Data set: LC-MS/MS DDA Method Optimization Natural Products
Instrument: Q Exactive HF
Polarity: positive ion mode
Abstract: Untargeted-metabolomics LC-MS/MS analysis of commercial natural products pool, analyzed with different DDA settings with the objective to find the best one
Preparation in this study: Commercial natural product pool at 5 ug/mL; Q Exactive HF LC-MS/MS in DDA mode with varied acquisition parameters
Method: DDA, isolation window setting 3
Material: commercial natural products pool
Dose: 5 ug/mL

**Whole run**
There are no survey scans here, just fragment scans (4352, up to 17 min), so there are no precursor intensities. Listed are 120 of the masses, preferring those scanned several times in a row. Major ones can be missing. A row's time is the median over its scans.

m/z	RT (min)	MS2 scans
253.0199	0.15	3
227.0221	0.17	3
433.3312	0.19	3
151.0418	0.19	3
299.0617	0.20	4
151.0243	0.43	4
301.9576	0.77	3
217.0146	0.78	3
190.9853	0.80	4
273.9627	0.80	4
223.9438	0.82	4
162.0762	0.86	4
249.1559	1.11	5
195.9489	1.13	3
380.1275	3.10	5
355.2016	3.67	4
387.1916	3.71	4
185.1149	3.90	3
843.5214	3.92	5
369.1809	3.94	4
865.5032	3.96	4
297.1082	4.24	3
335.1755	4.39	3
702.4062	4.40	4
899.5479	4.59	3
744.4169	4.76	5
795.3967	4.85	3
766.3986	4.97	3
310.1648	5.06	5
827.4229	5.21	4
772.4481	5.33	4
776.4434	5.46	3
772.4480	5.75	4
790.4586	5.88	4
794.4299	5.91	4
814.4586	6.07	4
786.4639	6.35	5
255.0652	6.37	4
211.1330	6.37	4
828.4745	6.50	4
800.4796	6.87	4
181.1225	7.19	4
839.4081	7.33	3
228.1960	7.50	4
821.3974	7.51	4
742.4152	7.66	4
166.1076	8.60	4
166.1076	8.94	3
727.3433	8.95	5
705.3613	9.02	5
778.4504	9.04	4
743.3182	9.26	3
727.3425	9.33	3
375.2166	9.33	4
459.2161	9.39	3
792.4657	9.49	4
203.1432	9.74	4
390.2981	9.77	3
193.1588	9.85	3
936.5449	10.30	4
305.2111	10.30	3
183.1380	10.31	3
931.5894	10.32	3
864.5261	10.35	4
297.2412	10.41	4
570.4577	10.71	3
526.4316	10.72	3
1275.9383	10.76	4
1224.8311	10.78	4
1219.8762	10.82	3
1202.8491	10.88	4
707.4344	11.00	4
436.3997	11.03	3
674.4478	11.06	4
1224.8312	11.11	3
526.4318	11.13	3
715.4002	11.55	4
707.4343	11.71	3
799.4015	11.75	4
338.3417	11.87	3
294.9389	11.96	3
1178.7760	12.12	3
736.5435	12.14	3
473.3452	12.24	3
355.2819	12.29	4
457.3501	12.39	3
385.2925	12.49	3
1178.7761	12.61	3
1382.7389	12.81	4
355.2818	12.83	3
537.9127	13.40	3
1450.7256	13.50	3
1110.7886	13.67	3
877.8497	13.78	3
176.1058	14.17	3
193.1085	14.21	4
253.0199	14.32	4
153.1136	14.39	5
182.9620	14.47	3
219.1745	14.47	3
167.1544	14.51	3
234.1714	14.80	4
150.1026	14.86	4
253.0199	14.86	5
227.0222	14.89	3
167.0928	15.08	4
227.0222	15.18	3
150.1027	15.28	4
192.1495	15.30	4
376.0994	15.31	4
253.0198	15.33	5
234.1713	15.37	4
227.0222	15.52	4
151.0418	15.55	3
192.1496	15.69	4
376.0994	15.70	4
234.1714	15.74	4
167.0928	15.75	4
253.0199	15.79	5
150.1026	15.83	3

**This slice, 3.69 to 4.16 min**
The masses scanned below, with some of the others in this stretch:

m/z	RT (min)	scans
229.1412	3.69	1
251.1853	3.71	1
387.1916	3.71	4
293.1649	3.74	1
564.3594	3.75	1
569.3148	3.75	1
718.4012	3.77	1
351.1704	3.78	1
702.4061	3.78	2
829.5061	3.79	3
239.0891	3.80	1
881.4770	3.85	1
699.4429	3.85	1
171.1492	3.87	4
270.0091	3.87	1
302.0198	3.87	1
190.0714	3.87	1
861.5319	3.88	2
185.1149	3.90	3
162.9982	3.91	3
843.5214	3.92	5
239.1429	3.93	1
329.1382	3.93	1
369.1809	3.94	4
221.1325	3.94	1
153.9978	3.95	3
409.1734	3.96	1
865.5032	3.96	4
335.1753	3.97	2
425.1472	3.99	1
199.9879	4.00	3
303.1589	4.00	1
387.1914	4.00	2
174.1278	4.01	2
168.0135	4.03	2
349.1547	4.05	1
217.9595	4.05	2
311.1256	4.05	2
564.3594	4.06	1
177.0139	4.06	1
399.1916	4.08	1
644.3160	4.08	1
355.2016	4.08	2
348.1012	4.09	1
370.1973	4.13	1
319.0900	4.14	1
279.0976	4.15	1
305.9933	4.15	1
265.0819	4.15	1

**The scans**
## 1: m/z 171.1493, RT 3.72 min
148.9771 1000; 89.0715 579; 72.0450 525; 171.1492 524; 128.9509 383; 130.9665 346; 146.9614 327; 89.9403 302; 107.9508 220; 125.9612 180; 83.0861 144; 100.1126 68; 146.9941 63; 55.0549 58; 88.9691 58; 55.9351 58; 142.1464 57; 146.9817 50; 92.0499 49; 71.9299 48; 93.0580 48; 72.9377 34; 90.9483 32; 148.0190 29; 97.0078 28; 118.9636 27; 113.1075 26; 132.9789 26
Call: Ion formula probably C9H19N2O+. Some main peaks are unassigned, so the spectrum may be mixed.

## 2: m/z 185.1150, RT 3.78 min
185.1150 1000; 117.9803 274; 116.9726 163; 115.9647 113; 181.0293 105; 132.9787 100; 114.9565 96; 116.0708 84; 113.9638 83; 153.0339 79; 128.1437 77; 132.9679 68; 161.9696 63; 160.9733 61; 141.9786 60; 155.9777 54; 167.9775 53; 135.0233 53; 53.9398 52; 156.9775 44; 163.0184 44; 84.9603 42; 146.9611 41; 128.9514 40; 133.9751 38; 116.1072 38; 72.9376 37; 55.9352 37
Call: Likely inorganic or metal-containing ion. A better scan would help confirm this. (p = 0.78)

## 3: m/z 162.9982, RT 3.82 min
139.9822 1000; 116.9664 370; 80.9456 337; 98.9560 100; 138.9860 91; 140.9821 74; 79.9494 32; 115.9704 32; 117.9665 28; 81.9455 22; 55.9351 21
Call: Likely inorganic or metal-containing ion. (p = 0.80)

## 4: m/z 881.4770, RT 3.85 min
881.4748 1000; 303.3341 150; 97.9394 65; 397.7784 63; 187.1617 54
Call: Ion formula probably C43H74KN2O14+. Another ion of the same compound would help confirm this.

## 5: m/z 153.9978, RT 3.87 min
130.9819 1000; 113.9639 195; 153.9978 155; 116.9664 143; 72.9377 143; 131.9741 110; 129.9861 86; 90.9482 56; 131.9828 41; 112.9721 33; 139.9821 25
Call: Likely inorganic or metal-containing ion. (p = 0.80)

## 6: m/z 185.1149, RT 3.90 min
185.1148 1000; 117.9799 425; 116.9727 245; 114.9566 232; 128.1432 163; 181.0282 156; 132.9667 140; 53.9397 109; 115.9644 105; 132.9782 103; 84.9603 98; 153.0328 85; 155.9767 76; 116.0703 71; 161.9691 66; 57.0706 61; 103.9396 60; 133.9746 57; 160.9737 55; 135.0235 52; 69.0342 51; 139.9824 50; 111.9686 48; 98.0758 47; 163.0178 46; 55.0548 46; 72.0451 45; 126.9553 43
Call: Likely inorganic or metal-containing ion. A better scan would help confirm this. (p = 0.78)

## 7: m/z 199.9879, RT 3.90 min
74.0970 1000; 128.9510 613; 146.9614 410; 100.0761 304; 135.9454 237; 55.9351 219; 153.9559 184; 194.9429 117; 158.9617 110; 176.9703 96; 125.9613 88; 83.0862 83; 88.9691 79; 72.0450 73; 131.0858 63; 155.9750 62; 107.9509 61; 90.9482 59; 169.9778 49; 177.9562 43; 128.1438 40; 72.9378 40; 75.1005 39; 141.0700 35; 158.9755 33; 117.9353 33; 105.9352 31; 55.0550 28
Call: Likely inorganic or metal-containing ion. (p = 0.80)

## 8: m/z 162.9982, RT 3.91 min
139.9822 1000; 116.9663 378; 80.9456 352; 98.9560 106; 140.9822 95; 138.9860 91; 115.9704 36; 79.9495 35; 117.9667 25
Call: Likely inorganic or metal-containing ion. (p = 0.80)

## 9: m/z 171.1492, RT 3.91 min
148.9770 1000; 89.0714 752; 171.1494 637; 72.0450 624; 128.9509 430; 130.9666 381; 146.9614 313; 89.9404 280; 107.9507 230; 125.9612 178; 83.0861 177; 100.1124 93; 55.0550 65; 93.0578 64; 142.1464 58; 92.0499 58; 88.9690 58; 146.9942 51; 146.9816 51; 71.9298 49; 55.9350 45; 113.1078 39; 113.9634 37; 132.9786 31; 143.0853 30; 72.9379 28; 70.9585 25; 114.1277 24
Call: Ion formula probably C9H19N2O+.

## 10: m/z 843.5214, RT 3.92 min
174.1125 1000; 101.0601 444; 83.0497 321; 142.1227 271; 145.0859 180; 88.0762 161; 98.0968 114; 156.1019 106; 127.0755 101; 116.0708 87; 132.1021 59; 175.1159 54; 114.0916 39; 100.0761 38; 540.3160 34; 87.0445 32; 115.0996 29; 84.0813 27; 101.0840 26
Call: Spiramycin, C43H74N2O14, [M+H]+, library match (level 2). SMILES O=CCC1CC(C)C(OC2CCC(N(C)C)C(C)O2)C=CC=CCC(C)OC(=O)CC(O)C(OC)C1OC1OC(C)C(OC2CC(C)(O)C(O)C(C)O2)C(N(C)C)C1O.
Assigned peaks:
- 83.0497 = C5H7O+
- 84.0813 = C5H10N+
- 87.0445 = C4H7O2+
- 88.0762 = C4H10NO+
- 98.0968 = C6H12N+
- 100.0761 = C5H10NO+
- 101.0601 = C5H9O2+
- 114.0916 = C6H12NO+
- 116.0708 = C5H10NO2+
- 127.0755 = C7H11O2+
- 132.1021 = C6H14NO2+
- 142.1227 = C8H16NO+ from *C1CCC(N(C)C)C(C)O1
- 145.0859 = C7H13O3+ from *C1CC(C)(O)C(O)C(C)O1
- 156.1019 = C8H14NO2+
- 174.1125 = C8H16NO3+

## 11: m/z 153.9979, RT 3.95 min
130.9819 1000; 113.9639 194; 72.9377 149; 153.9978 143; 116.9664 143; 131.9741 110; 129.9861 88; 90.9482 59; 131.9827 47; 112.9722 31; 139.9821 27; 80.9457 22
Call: Likely inorganic or metal-containing ion. (p = 0.80)

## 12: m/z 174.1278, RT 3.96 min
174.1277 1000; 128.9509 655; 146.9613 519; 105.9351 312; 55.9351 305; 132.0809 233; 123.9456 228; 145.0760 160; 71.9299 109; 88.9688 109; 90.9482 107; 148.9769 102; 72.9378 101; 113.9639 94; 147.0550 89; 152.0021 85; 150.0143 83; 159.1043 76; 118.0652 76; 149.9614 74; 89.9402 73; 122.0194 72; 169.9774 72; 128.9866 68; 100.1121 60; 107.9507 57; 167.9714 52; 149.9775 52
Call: Ion formula probably C12H16N+. Some main peaks are unassigned, so the spectrum may be mixed.

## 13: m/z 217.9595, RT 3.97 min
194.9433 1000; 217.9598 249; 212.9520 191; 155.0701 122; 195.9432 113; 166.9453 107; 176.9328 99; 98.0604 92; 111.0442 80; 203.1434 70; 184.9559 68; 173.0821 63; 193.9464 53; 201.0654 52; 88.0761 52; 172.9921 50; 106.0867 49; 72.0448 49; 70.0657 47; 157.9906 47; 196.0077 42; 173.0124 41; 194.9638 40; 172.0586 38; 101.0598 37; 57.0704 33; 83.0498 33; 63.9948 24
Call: Likely inorganic or metal-containing ion. A better scan would help confirm this. (p = 0.78)

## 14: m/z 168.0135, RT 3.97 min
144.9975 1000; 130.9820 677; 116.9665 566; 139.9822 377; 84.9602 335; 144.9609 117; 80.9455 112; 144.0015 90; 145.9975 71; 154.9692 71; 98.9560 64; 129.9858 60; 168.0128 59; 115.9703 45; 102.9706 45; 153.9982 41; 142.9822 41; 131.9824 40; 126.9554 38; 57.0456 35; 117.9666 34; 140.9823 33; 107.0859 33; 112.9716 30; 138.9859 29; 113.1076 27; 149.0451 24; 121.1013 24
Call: Likely inorganic or metal-containing ion. (p = 0.80)

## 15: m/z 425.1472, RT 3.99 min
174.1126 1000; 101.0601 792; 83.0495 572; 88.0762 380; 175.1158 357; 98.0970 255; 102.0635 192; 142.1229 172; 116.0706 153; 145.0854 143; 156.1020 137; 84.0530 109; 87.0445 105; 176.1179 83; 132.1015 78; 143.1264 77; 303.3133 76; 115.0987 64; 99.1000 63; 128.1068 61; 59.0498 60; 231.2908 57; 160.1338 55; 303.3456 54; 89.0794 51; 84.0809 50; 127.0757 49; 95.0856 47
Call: C21H26KN2O5+; most likely C21H26N2O5 as [M+K]+. No structure assigned. Another ion of the same compound would help confirm this. (p = 0.87).
Assigned peaks:
- 59.0498 = C3H7O+
- 83.0495 = C5H7O+
- 84.0809 = C5H10N+
- 87.0445 = C4H7O2+
- 88.0762 = C4H10NO+
- 95.0856 = C7H11+
- 98.0970 = C6H12N+
- 101.0601 = C5H9O2+
- 116.0706 = C5H10NO2+
- 127.0757 = C7H11O2+
- 128.1068 = C7H14NO+
- 132.1015 = C6H14NO2+
- 142.1229 = C8H16NO+
- 145.0854 = C7H13O3+
- 156.1020 = C8H14NO2+
- 160.1338 = C8H18NO2+
- 174.1126 = C8H16NO3+

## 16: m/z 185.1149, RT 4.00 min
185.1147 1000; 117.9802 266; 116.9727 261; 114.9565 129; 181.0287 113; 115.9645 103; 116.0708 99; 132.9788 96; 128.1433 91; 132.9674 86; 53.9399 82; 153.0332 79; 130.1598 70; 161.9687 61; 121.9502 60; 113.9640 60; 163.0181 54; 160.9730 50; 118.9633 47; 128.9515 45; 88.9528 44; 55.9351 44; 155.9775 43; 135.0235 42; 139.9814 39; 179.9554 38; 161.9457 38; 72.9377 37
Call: Likely inorganic or metal-containing ion. A better scan would help confirm this. (p = 0.78)

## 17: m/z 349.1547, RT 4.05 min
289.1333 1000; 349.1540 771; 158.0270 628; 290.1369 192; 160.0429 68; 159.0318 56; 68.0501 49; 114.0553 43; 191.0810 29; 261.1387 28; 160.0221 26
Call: C21H21N2O3+; most likely C21H20N2O3 as [M+H]+. No structure assigned. (p = 0.78).
Assigned peaks:
- 68.0501 = C4H6N+
- 114.0553 = C5H8NO2+
- 289.1333 = C19H17N2O+ loss of C2H4O2
- 349.1540 = C21H21N2O3+ precursor
Possible structures for C21H20N2O3 [M+H]+ (probability):
- 0.06 CCCc1cc2n(c(=O)c1COC(C)=O)Cc1cc3ccccc3nc1-2
- 0.05 COC(=O)C12CCC=C3CCC(=O)N(C=Cc4c1[nH]c1ccccc41)C32
- 0.03 CCC(OC(C)=O)c1cc2n(c(=O)c1C)Cc1cc3ccccc3nc1-2 (in silico)
- 0.86 none of these

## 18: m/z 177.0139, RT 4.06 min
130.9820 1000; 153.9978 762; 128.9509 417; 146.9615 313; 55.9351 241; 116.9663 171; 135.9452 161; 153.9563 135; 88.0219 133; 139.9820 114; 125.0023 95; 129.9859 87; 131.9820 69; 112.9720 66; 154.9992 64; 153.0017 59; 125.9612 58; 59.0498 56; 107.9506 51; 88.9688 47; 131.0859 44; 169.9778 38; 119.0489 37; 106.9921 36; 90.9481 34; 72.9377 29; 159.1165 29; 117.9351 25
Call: Likely inorganic or metal-containing ion. (p = 0.80)

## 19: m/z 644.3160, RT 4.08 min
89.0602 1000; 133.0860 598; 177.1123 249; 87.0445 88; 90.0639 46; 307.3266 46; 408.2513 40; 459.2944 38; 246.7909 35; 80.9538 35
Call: [M+NH4]+ of C24H50O16S; best candidate, uncertain: O=S(=O)(O)OCCOCCOCCOCCOCCOCCOCCOCCOCCOCCOCCOCCO. A better scan would help confirm this. (p = 0.58).
Assigned peaks:
- 87.0445 = C4H7O2+
- 89.0602 = C4H9O2+
- 133.0860 = C6H13O3+
- 177.1123 = C8H17O4+
Possible structures for C24H50O16S [M+NH4]+ (probability):
- 0.58 O=S(=O)(O)OCCOCCOCCOCCOCCOCCOCCOCCOCCOCCOCCOCCO
- 0.42 none of these

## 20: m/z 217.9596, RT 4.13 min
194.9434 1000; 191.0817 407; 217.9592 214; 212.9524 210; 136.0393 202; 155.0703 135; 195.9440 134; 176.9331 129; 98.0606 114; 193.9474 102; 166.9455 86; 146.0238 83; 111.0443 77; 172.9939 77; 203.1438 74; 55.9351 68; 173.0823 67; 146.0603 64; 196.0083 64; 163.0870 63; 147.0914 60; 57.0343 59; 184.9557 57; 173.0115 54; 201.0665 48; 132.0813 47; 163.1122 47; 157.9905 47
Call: Likely inorganic or metal-containing ion. A better scan would help confirm this. (p = 0.78)

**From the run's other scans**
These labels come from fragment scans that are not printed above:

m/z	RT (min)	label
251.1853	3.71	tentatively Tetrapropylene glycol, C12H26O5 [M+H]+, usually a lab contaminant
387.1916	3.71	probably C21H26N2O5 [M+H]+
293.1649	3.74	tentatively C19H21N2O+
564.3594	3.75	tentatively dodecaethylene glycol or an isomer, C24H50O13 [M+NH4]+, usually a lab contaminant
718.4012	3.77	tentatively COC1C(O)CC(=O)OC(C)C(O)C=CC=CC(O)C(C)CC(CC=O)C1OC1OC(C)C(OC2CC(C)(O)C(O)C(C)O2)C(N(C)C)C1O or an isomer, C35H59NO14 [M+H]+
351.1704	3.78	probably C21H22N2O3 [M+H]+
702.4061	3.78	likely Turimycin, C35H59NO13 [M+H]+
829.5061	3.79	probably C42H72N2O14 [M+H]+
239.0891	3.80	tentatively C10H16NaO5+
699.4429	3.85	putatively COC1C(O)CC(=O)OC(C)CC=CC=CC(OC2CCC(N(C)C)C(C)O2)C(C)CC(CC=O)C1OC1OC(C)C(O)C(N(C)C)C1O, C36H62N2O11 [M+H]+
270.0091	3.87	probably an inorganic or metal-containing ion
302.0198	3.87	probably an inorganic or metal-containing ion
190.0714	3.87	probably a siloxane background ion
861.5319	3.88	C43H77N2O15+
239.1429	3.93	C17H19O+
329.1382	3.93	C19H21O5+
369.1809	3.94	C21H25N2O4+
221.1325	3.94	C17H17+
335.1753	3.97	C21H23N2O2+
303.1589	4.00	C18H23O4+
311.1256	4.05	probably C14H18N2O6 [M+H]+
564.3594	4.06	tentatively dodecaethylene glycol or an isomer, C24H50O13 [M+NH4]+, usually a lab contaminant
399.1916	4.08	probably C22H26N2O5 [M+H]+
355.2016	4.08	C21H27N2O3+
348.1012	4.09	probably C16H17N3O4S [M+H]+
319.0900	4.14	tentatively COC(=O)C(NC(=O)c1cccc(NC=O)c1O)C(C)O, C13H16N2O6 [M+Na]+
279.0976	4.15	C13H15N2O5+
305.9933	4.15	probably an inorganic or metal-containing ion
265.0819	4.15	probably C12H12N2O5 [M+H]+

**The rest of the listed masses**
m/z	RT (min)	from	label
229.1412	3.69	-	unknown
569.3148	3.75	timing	probably [M+Na]+ of the molecule that gives 564.3594 (tentatively dodecaethylene glycol or an isomer), usually a lab contaminant
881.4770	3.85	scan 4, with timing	probably [M+K]+ of the molecule that gives 843.5214 (putatively Spiramycin)
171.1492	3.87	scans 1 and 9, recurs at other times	tentatively C9H19N2O+ (the spectrum may be mixed) (perhaps background, or a peak's tail)
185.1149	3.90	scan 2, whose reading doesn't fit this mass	unknown
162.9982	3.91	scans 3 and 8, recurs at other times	probably an inorganic or metal-containing ion (perhaps background, or a peak's tail)
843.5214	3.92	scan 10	putatively Spiramycin, C43H74N2O14 [M+H]+
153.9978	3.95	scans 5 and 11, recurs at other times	probably an inorganic or metal-containing ion (perhaps background, or a peak's tail)
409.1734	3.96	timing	probably [M+Na]+ of the molecule that gives 425.1472 (C21H26N2O5)
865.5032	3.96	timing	probably [M+Na]+ of the molecule that gives 843.5214 (putatively Spiramycin)
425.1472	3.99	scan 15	probably C21H26N2O5 [M+K]+
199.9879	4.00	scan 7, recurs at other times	probably an inorganic or metal-containing ion (perhaps background, or a peak's tail)
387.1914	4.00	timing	probably [M+H]+ of the molecule that gives 425.1472 (C21H26N2O5)
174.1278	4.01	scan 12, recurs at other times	tentatively C12H16N+ (the spectrum may be mixed) (perhaps background, or a peak's tail)
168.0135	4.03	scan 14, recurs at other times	probably an inorganic or metal-containing ion (perhaps background, or a peak's tail)
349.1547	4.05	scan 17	probably C21H20N2O3 [M+H]+
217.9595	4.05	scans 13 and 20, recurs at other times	probably an inorganic or metal-containing ion (perhaps background, or a peak's tail)
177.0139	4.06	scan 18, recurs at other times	probably an inorganic or metal-containing ion (perhaps background, or a peak's tail)
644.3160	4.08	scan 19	tentatively O=S(=O)(O)OCCOCCOCCOCCOCCOCCOCCOCCOCCOCCOCCOCCO, C24H50O16S [M+NH4]+, usually a lab contaminant
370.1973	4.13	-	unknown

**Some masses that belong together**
- At 3.75 min, 2 masses probably come from one molecule, tentatively dodecaethylene glycol or an isomer (C24H50O13), usually a lab contaminant: 564.3594 [M+NH4]+ and 569.3148 [M+Na]+.
- At 3.92 min, 3 masses probably come from one molecule, putatively Spiramycin (C43H74N2O14): 843.5214 [M+H]+, 865.5032 [M+Na]+ and 881.4770 [M+K]+.
- At 3.99 min, 3 masses probably come from one molecule, C21H26N2O5: 425.1472 [M+K]+, 387.1914 [M+H]+ and 409.1734 [M+Na]+.